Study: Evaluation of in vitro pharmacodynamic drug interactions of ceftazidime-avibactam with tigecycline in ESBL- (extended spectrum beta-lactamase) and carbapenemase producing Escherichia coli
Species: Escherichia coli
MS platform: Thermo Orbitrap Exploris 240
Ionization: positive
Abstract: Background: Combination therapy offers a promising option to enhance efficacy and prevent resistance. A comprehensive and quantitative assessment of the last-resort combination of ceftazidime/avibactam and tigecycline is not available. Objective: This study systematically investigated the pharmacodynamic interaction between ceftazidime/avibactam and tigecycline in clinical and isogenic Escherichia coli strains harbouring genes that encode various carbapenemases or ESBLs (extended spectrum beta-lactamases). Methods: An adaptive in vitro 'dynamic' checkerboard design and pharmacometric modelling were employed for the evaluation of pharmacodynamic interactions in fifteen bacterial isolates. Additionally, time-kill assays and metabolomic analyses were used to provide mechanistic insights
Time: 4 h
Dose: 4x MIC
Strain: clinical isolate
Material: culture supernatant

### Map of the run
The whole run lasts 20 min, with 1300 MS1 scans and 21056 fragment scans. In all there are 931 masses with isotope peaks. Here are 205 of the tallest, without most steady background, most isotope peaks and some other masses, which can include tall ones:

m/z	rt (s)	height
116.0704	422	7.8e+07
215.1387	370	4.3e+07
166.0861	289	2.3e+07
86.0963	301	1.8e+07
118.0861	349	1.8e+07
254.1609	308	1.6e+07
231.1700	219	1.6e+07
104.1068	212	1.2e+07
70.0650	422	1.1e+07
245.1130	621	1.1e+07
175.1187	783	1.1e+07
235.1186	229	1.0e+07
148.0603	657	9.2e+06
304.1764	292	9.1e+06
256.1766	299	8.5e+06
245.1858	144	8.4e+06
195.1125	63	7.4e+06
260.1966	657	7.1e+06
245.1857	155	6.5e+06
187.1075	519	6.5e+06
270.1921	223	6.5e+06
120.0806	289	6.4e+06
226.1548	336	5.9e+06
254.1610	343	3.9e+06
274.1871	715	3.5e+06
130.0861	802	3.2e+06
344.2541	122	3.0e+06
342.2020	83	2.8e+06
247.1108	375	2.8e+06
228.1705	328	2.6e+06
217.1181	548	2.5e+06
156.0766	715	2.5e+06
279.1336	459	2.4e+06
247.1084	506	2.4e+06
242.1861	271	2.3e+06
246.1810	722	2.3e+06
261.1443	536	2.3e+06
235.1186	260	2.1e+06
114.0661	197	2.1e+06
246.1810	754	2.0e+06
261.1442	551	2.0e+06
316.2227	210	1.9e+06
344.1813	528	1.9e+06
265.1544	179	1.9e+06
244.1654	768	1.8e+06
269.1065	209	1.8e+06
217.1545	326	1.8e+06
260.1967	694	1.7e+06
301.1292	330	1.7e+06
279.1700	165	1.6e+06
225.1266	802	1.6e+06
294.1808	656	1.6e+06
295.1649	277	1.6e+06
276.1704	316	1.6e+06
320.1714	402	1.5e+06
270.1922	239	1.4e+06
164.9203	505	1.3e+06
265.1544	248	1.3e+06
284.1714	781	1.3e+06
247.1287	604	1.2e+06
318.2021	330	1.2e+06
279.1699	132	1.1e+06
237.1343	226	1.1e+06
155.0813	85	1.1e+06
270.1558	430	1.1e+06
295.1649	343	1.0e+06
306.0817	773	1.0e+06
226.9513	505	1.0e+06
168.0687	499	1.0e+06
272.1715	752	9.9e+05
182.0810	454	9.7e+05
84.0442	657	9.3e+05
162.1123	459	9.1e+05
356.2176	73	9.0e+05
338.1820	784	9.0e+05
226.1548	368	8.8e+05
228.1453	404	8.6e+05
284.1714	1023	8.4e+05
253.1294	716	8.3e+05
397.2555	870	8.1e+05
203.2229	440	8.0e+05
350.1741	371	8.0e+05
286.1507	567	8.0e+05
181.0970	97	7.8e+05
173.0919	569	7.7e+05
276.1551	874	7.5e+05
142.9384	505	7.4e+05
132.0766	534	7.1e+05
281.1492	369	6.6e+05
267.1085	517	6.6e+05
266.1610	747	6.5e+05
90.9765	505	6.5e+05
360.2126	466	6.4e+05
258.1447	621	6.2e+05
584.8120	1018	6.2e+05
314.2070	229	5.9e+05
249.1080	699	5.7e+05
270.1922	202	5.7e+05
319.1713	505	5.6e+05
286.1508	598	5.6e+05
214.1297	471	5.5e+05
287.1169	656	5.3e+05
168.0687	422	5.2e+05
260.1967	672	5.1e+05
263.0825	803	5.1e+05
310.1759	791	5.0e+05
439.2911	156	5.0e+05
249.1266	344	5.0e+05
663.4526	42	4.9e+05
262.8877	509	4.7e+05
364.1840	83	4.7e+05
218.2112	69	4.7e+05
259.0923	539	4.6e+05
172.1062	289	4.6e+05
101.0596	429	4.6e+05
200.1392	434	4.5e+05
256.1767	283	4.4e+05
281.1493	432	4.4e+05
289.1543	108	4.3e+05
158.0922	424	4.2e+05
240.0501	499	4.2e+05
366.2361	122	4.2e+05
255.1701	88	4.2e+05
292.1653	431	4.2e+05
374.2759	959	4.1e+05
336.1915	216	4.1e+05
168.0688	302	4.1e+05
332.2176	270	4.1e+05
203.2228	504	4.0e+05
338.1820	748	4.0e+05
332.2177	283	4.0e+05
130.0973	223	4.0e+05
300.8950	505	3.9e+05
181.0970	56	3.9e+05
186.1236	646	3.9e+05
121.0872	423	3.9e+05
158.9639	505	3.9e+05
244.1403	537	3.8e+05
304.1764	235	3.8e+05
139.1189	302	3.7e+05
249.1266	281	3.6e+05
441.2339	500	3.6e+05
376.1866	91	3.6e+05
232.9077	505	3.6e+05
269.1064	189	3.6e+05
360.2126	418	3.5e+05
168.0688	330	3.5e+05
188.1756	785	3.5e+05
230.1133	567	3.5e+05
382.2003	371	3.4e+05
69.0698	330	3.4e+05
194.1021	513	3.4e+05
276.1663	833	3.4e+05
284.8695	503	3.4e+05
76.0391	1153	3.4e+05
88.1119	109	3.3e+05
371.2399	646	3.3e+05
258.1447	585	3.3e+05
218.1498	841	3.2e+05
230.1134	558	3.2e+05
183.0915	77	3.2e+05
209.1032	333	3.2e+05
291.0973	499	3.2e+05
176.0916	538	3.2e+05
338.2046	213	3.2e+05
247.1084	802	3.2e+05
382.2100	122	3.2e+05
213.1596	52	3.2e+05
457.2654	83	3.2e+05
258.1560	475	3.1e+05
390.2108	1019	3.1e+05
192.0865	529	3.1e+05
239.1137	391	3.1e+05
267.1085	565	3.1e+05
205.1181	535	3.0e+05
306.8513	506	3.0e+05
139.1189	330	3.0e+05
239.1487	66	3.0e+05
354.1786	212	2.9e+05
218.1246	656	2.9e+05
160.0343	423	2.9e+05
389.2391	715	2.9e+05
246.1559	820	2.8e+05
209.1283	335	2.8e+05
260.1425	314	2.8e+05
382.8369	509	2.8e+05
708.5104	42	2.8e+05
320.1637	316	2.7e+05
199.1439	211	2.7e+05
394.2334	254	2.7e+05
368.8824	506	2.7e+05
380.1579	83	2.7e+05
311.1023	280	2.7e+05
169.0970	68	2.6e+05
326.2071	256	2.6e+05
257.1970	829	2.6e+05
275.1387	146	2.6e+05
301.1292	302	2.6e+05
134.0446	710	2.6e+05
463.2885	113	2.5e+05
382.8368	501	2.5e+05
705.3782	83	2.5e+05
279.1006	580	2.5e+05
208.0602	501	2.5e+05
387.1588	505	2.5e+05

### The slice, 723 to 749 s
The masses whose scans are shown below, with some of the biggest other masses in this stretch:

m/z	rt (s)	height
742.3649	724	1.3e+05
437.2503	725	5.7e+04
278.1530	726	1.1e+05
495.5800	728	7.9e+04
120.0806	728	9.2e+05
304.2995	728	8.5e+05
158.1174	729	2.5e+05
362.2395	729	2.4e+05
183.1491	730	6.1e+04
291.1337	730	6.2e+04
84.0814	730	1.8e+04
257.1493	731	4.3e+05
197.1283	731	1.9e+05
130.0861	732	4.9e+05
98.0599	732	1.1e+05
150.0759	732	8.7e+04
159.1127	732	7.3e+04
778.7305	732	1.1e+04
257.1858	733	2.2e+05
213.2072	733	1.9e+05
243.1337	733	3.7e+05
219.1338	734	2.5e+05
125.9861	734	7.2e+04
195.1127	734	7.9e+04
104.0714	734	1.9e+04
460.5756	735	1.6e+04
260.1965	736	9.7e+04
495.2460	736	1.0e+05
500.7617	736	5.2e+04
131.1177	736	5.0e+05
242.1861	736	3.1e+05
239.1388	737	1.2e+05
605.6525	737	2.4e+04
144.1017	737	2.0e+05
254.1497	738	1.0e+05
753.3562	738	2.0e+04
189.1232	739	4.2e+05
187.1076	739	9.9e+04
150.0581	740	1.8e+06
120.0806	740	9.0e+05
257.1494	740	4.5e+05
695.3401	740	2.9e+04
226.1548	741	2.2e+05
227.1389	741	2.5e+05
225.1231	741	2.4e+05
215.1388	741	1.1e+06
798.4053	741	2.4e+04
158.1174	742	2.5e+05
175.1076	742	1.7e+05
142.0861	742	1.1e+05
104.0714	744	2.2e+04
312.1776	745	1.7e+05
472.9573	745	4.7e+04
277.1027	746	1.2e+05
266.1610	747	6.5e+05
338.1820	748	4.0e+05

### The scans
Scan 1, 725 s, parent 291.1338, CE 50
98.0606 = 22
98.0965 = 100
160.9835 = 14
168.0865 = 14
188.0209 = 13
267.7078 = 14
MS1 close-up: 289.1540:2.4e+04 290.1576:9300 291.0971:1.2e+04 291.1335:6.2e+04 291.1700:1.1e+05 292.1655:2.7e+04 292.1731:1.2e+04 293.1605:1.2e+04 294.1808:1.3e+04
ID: Likely formula C15H18N2O4 ([M+H]+, ion C15H19N2O4+). A better scan would help confirm this. The spectrum may be mixed.

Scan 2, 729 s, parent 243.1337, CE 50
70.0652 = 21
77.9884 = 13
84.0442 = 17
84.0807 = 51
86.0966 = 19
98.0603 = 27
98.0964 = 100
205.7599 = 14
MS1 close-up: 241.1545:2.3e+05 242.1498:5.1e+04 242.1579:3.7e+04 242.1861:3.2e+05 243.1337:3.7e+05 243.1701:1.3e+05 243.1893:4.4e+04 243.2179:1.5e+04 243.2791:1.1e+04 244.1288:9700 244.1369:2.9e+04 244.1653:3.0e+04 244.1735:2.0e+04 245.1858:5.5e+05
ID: Ion formula C11H19N2O4+; adduct and structure open.

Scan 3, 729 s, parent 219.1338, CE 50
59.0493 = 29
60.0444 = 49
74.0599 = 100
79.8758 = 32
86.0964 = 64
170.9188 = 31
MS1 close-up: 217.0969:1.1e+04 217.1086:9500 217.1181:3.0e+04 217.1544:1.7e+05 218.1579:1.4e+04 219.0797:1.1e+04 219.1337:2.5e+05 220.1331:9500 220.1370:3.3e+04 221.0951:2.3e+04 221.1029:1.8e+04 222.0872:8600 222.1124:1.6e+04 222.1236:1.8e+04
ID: Likely formula C9H18N2O4 ([M+H]+, ion C9H19N2O4+). Class: Carboxylic acids and derivatives.

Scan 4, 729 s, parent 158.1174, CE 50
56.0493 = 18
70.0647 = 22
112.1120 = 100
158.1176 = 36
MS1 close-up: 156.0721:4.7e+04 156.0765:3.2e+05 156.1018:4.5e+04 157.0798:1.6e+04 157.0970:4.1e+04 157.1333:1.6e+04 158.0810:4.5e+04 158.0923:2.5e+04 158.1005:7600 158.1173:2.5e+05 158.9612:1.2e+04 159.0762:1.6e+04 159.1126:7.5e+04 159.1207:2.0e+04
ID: Fragment formulas: 112.1120 C7H14N+, 70.0647 C4H8N+, 56.0493 C3H6N+. Ion formula C8H16NO2+; adduct and structure open. Class: Carboxylic acids and derivatives.

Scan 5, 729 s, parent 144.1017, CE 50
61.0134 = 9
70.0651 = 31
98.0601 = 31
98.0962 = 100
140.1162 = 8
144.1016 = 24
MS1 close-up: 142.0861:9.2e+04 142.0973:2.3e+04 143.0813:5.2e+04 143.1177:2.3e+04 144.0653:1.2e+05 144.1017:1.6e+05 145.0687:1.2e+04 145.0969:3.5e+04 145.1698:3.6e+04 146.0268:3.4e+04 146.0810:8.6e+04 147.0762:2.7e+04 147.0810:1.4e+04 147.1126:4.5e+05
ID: Ion formula C7H14NO2+; adduct and structure open. Class: Carboxylic acids and derivatives.

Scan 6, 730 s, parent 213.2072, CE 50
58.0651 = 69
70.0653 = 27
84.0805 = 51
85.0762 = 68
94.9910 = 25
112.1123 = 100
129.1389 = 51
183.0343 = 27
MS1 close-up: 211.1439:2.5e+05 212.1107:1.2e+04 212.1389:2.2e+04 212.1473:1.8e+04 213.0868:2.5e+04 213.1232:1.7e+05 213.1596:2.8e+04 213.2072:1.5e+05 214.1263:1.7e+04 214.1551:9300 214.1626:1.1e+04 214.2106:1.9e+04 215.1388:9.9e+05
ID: Ion formula C11H25N4+; adduct and structure open.

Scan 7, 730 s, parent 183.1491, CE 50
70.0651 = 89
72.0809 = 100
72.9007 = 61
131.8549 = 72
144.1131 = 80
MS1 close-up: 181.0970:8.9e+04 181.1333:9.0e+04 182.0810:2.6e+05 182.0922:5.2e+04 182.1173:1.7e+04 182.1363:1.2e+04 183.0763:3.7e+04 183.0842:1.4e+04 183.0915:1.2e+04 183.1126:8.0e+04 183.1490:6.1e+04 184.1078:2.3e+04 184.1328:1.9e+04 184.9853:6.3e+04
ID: Likely formula C10H18N2O ([M+H]+, ion C10H19N2O+). The spectrum may be mixed.

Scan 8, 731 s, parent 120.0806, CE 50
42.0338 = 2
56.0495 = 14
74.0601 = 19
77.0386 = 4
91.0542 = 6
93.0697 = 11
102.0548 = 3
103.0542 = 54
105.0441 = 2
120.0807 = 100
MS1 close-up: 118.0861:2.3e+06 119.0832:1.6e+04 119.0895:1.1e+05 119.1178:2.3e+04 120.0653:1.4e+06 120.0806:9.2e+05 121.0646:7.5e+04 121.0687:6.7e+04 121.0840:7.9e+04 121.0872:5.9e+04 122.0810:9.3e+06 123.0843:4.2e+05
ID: Ion formula C8H10N+; adduct and structure open. May be an in-source fragment.

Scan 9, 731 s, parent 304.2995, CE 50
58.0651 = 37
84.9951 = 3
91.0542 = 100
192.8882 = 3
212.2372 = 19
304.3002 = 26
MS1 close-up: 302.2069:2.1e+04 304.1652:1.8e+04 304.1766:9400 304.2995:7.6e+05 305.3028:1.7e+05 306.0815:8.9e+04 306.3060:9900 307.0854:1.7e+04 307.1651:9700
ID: Ion formula C21H38N+; adduct and structure open. Class: Benzene and substituted derivatives.

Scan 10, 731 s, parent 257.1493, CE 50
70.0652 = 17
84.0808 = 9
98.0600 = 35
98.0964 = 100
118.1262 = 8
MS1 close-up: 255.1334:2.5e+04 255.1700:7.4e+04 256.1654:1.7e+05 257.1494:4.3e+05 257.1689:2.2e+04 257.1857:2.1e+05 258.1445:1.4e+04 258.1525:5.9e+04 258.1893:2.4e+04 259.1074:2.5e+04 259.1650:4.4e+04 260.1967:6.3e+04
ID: Fragments: 98.0964 C6H12N+, 98.0600 C5H8NO+, 84.0808 C5H10N+, 70.0652 C4H8N+. Likely formula C12H20N2O4 ([M+H]+, ion C12H21N2O4+). Class: Carboxylic acids and derivatives.
Ranked candidates for C12H20N2O4 [M+H]+:
10% CCC(C)C(NC(=O)CN1CCCC1=O)C(=O)O
6% CC(C)CC(NC(=O)C1CCCN1C=O)C(=O)O (in silico)
5% CCC(C)C(NC(=O)C1CCCN1C=O)C(=O)O (in silico)
3% CC(C)CC(NC(=O)CN1CCCC1=O)C(=O)O
76% not listed

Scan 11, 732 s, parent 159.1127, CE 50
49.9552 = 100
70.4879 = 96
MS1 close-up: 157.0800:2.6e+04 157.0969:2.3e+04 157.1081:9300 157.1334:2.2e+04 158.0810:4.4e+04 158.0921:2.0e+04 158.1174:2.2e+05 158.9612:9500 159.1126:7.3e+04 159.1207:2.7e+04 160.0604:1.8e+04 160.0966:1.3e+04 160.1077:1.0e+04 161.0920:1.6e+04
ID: Ion formula C7H15N2O2+; adduct and structure open. Another ion of the same compound would help confirm this. Some main peaks are unassigned, so the spectrum may be mixed.

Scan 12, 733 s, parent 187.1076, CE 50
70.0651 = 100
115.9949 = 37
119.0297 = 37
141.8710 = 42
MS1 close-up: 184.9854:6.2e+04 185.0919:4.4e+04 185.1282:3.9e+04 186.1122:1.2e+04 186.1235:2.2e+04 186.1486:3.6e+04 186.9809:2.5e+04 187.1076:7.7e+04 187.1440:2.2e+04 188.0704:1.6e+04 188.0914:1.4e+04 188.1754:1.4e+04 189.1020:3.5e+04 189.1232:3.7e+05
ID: Likely formula C8H14N2O3 ([M+H]+, ion C8H15N2O3+). Some main peaks are unassigned, so the spectrum may be mixed.

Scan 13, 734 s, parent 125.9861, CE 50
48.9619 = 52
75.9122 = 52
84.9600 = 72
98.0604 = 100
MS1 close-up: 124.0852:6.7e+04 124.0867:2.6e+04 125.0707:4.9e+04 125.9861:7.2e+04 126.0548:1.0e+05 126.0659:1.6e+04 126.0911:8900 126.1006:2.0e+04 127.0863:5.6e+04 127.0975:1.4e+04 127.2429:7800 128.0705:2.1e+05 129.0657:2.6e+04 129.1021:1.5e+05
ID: Likely inorganic or metal-containing ion. The spectrum may be mixed.

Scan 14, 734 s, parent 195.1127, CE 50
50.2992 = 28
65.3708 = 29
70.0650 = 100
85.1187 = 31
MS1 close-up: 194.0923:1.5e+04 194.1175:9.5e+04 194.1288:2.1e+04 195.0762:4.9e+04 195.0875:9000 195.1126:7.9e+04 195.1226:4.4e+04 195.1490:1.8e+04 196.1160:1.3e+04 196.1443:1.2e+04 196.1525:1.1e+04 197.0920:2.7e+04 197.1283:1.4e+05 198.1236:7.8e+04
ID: Likely formula C10H14N2O2 ([M+H]+, ion C10H15N2O2+). A better scan would help confirm this. The spectrum may be mixed.
Ranked candidates for C10H14N2O2 [M+H]+:
27% O=C1C2CCCN2C(=O)C2CCCN12
73% not listed

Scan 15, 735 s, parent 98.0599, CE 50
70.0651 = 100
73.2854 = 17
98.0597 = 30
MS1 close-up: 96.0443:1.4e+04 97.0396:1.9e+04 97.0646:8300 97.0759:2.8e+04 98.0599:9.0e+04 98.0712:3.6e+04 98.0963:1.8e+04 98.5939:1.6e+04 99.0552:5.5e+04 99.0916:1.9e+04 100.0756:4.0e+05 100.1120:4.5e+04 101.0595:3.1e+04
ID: Mass differences fit CO to 70.0651. Ion formula C5H8NO+; adduct and structure open. Another ion of the same compound would help confirm this.

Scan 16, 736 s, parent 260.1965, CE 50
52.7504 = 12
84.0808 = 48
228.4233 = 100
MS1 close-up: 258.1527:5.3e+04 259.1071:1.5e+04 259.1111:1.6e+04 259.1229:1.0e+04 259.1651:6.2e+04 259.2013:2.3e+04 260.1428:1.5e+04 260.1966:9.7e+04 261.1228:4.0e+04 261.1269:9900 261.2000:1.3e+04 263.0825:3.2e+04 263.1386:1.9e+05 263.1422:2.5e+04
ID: Ion formula C12H26N3O3+; adduct and structure open. A better scan would help confirm this. Some main peaks are unassigned, so the spectrum may be mixed.

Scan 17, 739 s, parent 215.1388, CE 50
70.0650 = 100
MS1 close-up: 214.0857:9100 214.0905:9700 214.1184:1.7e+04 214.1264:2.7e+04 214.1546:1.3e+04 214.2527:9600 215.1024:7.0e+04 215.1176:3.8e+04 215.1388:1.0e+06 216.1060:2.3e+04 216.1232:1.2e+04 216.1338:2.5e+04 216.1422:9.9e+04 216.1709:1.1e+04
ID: Ion formula probably C10H19N2O3+. Class: Carboxylic acids and derivatives.

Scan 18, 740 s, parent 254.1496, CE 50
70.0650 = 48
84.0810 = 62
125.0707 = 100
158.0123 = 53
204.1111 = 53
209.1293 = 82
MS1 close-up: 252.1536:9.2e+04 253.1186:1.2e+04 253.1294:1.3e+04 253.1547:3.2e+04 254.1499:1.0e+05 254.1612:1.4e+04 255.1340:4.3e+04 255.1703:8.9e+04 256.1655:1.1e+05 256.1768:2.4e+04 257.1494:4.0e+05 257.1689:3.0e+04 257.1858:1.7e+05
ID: Mass differences fit CH3NO to 209.1293. Assigned product ions: 209.1293 C11H17N2O2+, 125.0707 C6H9N2O+, 84.0810 C5H10N+, 70.0650 C4H8N+. Ion formula probably C12H20N3O3+. Class: Carboxylic acids and derivatives.

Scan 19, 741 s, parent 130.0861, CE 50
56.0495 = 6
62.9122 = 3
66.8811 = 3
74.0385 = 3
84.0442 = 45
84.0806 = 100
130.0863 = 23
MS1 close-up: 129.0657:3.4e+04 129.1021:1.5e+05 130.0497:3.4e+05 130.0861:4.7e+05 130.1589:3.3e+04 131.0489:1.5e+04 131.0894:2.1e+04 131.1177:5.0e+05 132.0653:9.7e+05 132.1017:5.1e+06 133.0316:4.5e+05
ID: Mass differences fit CH2O2 to 84.0806, C2H6O to 84.0442. Tentatively Pipecolic acid, O=C(O)C1CCCCN1 (C6H11NO2, [M+H]+). Class: Carboxylic acids and derivatives.
Ranked candidates for C6H11NO2 [M+H]+:
70% Pipecolic acid, O=C(O)C1CCCCN1
30% not listed

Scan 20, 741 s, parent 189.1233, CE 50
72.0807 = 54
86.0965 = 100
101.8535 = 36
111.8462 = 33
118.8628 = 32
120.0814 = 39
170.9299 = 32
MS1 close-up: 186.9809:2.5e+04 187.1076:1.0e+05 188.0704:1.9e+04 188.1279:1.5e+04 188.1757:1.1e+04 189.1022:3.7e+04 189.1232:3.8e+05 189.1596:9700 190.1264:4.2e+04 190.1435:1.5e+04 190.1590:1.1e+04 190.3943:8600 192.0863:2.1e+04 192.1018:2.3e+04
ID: Likely formula C8H16N2O3 ([M+H]+, ion C8H17N2O3+).

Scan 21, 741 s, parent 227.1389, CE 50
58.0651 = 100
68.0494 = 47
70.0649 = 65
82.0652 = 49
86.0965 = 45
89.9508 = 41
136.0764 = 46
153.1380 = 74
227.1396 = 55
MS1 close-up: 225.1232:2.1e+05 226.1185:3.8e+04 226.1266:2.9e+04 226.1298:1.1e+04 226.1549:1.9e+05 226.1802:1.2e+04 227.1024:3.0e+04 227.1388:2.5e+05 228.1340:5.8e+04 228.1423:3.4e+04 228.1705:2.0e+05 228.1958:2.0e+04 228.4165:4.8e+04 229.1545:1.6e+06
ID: Mass differences fit C2H2O3 to 153.1380, C3H9NO2 to 136.0764. Ion formula probably C11H19N2O3+.

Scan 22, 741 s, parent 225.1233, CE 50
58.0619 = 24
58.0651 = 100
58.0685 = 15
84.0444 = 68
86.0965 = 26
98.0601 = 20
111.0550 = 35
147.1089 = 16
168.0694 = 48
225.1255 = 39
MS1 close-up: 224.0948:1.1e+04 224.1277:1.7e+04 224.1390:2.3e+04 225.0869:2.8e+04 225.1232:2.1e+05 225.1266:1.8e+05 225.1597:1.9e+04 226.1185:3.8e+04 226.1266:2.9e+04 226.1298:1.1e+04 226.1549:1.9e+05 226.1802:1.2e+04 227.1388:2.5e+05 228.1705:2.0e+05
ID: Assigned product ions: 84.0444 C4H6NO+, 58.0651 C3H8N+. Ion formula probably C11H17N2O3+. The spectrum may be mixed.

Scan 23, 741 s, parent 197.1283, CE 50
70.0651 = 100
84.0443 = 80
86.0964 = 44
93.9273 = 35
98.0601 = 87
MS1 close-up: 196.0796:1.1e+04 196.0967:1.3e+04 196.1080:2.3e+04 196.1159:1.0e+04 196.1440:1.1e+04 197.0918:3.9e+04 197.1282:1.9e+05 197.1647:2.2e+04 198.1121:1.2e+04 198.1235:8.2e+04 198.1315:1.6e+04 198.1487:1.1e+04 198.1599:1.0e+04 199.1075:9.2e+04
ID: Likely formula C10H16N2O2 ([M+H]+, ion C10H17N2O2+).

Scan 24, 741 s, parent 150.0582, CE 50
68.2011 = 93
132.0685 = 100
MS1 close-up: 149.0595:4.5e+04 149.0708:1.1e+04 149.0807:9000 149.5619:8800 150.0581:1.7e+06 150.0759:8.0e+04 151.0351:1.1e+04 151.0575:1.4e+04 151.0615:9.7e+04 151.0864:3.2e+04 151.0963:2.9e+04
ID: Ion formula C5H12NO2S+; adduct and structure open. A better scan would help confirm this. Some main peaks are unassigned, so the spectrum may be mixed.

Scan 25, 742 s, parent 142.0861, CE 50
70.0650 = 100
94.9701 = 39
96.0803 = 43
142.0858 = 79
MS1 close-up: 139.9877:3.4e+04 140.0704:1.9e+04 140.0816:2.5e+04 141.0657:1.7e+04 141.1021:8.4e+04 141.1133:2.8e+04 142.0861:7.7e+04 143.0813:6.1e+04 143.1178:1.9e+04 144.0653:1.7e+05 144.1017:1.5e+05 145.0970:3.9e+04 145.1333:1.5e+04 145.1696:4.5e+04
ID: Mass differences fit CH2O2 to 96.0803. Assigned product ions: 96.0803 C6H10N+, 70.0650 C4H8N+. Likely formula C7H11NO2 ([M+H]+, ion C7H12NO2+).

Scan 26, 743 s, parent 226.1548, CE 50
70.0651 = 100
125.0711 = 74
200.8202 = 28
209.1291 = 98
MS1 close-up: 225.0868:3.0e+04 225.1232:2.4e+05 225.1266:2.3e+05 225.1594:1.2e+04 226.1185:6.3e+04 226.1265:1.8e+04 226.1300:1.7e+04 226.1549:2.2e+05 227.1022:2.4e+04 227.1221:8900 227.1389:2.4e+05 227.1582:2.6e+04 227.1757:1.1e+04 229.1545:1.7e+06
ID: Fragments: 209.1291 C11H17N2O2+, 70.0651 C4H8N+. Ion formula C11H20N3O2+; adduct and structure open.

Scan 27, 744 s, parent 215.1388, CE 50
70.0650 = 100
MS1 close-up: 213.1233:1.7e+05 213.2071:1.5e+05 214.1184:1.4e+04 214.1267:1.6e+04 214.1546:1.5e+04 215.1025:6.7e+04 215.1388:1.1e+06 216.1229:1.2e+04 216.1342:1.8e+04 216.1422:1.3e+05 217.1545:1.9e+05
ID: Likely H-Pro-Val-OH, CC(C)C(NC(=O)C1CCCN1)C(=O)O or a close isomer (C10H18N2O3, [M+H]+). Class: Carboxylic acids and derivatives.

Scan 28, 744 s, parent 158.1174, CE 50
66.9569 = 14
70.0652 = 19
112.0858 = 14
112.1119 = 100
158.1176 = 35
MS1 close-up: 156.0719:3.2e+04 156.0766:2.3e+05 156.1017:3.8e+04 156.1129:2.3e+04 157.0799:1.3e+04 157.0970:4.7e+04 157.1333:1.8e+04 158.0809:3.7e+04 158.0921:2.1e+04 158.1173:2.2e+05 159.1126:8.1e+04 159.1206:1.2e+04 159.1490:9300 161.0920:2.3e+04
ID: Mass differences fit CH2O2 to 112.1119. Likely formula C8H15NO2 ([M+H]+, ion C8H16NO2+). Class: Carboxylic acids and derivatives.

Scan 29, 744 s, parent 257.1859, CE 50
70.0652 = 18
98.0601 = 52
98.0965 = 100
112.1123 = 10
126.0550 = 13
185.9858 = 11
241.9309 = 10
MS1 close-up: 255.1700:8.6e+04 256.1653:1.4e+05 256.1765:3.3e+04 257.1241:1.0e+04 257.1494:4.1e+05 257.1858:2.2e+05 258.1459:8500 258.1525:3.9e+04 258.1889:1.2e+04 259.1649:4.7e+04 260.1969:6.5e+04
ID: Assigned ions: 98.0965 C6H12N+, 98.0601 C5H8NO+. Ion formula probably C13H25N2O3+. The spectrum may be mixed.

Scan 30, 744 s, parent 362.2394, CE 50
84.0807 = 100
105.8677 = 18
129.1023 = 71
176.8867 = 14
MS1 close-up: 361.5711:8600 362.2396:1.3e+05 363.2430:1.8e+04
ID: Ion formula probably C15H32N5O5+.
Ranked candidates for C15H31N5O5 [M+H]+:
34% Lys-Lys-Ser, NCCCCC(N)C(=O)NC(CCCCN)C(=O)NC(CO)C(=O)O
10% lysylseryllysine, NCCCCC(N)C(=O)NC(CO)C(=O)NC(CCCCN)C(=O)O
56% not listed

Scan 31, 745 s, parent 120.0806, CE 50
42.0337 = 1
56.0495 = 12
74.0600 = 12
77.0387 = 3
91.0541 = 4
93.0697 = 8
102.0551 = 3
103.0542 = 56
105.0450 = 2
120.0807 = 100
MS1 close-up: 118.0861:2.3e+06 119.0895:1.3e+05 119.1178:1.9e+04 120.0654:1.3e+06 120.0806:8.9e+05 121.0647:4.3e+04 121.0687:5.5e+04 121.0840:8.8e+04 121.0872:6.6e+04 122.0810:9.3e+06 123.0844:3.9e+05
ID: Fragment formulas: 103.0542 C8H7+, 93.0697 C7H9+, 56.0495 C3H6N+. Ion formula C8H10N+; adduct and structure open. May be an in-source fragment.

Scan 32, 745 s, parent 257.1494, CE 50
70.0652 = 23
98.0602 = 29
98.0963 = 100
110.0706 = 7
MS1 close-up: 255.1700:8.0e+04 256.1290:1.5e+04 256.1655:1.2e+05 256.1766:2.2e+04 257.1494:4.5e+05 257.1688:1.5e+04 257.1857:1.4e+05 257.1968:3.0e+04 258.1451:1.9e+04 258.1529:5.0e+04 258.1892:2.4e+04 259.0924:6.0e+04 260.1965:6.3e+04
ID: Likely formula C12H20N2O4 ([M+H]+, ion C12H21N2O4+). Class: Carboxylic acids and derivatives.
Ranked candidates for C12H20N2O4 [M+H]+:
10% CCC(C)C(NC(=O)CN1CCCC1=O)C(=O)O
6% CC(C)CC(NC(=O)C1CCCN1C=O)C(=O)O (in silico)
5% CCC(C)C(NC(=O)C1CCCN1C=O)C(=O)O (in silico)
3% CC(C)CC(NC(=O)CN1CCCC1=O)C(=O)O
76% not listed

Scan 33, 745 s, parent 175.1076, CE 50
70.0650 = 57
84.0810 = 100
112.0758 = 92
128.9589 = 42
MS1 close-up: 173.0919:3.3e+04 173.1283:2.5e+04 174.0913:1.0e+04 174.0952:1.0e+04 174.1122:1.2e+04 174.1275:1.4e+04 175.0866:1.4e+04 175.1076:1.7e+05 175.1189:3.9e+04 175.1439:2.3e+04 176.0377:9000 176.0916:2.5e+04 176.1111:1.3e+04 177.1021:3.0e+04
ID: Assigned ions: 112.0758 C6H10NO+, 84.0810 C5H10N+, 70.0650 C4H8N+. Ion formula C7H15N2O3+; adduct and structure open. Class: Carboxylic acids and derivatives.
Ranked candidates for C7H14N2O3 [M+H]+:
14% N-epsilon-Formyl-L-lysine, NC(CCCCNC=O)C(=O)O
86% not listed

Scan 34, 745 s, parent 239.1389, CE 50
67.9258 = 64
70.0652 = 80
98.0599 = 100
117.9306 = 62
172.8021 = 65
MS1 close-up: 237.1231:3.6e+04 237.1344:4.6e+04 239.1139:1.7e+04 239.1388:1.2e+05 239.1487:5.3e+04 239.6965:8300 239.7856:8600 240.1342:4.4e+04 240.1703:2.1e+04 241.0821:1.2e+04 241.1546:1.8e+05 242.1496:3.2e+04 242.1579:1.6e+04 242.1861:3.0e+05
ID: Fragments: 98.0599 C5H8NO+, 70.0652 C4H8N+. Ion formula probably C12H19N2O3+. Some main peaks are unassigned, so the spectrum may be mixed.

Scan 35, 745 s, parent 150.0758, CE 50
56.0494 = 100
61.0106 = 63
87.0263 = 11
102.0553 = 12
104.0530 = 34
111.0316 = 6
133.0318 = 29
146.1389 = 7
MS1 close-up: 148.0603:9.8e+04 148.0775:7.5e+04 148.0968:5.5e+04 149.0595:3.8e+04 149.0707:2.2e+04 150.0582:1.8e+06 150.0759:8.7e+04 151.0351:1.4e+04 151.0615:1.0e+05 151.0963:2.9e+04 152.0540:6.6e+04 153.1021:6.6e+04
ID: Assigned product ions: 102.0553 C4H8NO2+, 56.0494 C3H6N+. Likely formula C5H11NO4 ([M+H]+, ion C5H12NO4+). Some main peaks are unassigned, so the spectrum may be mixed. The spectrum may be mixed.

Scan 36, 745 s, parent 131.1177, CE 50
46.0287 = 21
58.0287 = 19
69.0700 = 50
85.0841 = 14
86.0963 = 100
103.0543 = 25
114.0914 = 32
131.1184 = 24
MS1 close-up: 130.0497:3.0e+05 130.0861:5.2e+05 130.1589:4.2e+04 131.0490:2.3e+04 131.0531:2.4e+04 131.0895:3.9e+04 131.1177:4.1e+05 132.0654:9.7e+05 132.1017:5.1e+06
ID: Peaks explained: 114.0914 C6H12NO+, 86.0963 C5H12N+, 69.0700 C5H9+, 46.0287 CH4NO+. Likely formula C6H14N2O ([M+H]+, ion C6H15N2O+). Class: Carboxylic acids and derivatives.
Ranked candidates for C6H14N2O [M+H]+:
45% N-(5-aminopentyl)formamide, NCCCCCNC=O
55% not listed

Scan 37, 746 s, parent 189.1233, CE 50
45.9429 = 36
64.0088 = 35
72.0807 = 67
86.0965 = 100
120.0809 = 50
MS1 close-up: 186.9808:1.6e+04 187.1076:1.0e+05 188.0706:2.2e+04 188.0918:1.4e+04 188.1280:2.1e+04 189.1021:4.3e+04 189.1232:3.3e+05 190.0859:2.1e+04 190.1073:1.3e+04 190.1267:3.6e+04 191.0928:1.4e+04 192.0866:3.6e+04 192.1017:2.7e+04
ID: Ion formula C8H17N2O3+; adduct and structure open. Class: Carboxylic acids and derivatives.

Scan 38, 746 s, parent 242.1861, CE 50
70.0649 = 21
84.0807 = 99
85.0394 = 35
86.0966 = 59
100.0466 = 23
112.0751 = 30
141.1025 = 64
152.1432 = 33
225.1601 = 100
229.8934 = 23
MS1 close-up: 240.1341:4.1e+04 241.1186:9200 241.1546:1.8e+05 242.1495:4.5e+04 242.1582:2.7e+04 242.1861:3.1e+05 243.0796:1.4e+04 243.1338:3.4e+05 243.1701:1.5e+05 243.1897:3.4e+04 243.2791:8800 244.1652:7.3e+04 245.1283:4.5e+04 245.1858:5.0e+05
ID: Fragment formulas: 225.1601 C12H21N2O2+, 141.1025 C7H13N2O+, 84.0807 C5H10N+. Likely formula C12H23N3O2 ([M+H]+, ion C12H24N3O2+).

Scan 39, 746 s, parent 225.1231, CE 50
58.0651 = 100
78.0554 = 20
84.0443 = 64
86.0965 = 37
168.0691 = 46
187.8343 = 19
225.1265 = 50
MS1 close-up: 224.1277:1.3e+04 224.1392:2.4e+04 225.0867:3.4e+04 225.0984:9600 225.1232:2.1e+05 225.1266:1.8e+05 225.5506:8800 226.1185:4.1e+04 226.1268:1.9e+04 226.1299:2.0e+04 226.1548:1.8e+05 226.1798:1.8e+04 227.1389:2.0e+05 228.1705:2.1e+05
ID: Ion formula C11H17N2O3+; adduct and structure open.

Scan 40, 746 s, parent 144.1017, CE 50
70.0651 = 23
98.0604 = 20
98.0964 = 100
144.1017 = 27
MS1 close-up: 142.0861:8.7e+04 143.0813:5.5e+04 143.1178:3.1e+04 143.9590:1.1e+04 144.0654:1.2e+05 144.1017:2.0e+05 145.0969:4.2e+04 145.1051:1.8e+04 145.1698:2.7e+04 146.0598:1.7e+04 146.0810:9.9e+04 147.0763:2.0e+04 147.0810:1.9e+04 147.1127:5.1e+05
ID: Assigned ions: 98.0964 C6H12N+, 98.0604 C5H8NO+, 70.0651 C4H8N+. Ion formula C7H14NO2+; adduct and structure open.

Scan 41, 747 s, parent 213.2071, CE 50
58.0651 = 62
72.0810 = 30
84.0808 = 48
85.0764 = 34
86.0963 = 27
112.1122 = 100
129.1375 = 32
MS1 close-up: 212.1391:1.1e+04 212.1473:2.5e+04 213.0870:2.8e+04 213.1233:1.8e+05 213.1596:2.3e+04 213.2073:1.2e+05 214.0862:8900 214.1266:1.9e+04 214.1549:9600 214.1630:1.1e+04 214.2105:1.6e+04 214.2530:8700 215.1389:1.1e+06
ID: Ion formula C11H25N4+; adduct and structure open.

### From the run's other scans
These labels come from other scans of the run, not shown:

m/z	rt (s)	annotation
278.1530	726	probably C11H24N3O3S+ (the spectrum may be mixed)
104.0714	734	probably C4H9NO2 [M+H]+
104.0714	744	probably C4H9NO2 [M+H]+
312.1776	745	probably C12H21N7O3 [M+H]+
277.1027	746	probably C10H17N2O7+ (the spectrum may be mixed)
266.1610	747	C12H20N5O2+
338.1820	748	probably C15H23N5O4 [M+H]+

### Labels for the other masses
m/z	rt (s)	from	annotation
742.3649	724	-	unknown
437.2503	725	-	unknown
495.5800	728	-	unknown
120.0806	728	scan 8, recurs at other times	C8H10N+ (perhaps background, or a peak's tail)
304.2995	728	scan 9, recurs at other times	C21H38N+ (perhaps background, or a peak's tail)
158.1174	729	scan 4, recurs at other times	C8H16NO2+ (perhaps background, or a peak's tail)
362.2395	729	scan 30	tentatively C15H32N5O5+
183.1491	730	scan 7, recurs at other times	probably C10H18N2O [M+H]+ (the spectrum may be mixed) (perhaps background, or a peak's tail)
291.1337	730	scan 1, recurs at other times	probably C15H18N2O4 [M+H]+ (the spectrum may be mixed) (perhaps background, or a peak's tail)
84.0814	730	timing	probably an in-source fragment of the molecule that gives 362.2395 (tentatively C15H32N5O5+)
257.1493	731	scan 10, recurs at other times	probably C12H20N2O4 [M+H]+ (perhaps background, or a peak's tail)
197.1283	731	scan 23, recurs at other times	probably C10H16N2O2 [M+H]+ (perhaps background, or a peak's tail)
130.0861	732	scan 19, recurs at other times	tentatively Pipecolic acid, C6H11NO2 [M+H]+ (perhaps background, or a peak's tail)
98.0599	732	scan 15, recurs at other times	probably C5H8NO+ (perhaps background, or a peak's tail)
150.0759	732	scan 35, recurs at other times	probably C5H11NO4 [M+H]+ (the spectrum may be mixed) (perhaps background, or a peak's tail)
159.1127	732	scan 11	probably C7H15N2O2+ (the spectrum may be mixed)
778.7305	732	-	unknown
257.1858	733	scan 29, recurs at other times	tentatively C13H25N2O3+ (the spectrum may be mixed) (perhaps background, or a peak's tail)
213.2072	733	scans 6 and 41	C11H25N4+
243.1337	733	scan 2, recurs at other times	C11H19N2O4+ (perhaps background, or a peak's tail)
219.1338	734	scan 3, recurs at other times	probably C9H18N2O4 [M+H]+ (perhaps background, or a peak's tail)
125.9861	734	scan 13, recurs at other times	probably an inorganic or metal-containing ion (perhaps background, or a peak's tail)
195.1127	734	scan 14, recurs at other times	probably C10H14N2O2 [M+H]+ (the spectrum may be mixed) (perhaps background, or a peak's tail)
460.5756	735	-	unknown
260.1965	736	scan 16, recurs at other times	probably C12H26N3O3+ (the spectrum may be mixed) (perhaps background, or a peak's tail)
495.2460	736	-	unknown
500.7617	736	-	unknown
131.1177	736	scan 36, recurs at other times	probably C6H14N2O [M+H]+ (perhaps background, or a peak's tail)
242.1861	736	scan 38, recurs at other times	probably C12H23N3O2 [M+H]+ (perhaps background, or a peak's tail)
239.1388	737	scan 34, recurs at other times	tentatively C12H19N2O3+ (the spectrum may be mixed) (perhaps background, or a peak's tail)
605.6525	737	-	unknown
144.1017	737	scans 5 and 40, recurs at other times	C7H14NO2+ (perhaps background, or a peak's tail)
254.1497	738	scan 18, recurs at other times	tentatively C12H20N3O3+ (perhaps background, or a peak's tail)
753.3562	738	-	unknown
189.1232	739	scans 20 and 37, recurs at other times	probably C8H16N2O3 [M+H]+ (perhaps background, or a peak's tail)
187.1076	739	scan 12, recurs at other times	probably C8H14N2O3 [M+H]+ (the spectrum may be mixed) (perhaps background, or a peak's tail)
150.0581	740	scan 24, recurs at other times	probably C5H12NO2S+ (the spectrum may be mixed) (perhaps background, or a peak's tail)
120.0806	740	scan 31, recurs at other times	C8H10N+ (perhaps background, or a peak's tail)
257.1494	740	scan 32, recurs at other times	probably C12H20N2O4 [M+H]+ (perhaps background, or a peak's tail)
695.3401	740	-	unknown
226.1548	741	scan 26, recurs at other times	C11H20N3O2+ (perhaps background, or a peak's tail)
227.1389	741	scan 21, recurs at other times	tentatively C11H19N2O3+ (perhaps background, or a peak's tail)
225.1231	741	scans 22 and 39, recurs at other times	tentatively C11H17N2O3+ (the spectrum may be mixed) (perhaps background, or a peak's tail)
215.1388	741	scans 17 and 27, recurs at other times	likely H-Pro-Val-OH or an isomer, C10H18N2O3 [M+H]+ (perhaps background, or a peak's tail)
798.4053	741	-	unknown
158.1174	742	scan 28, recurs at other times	probably C8H15NO2 [M+H]+ (perhaps background, or a peak's tail)
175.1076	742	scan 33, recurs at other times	C7H15N2O3+ (perhaps background, or a peak's tail)
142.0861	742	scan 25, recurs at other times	probably C7H11NO2 [M+H]+ (perhaps background, or a peak's tail)
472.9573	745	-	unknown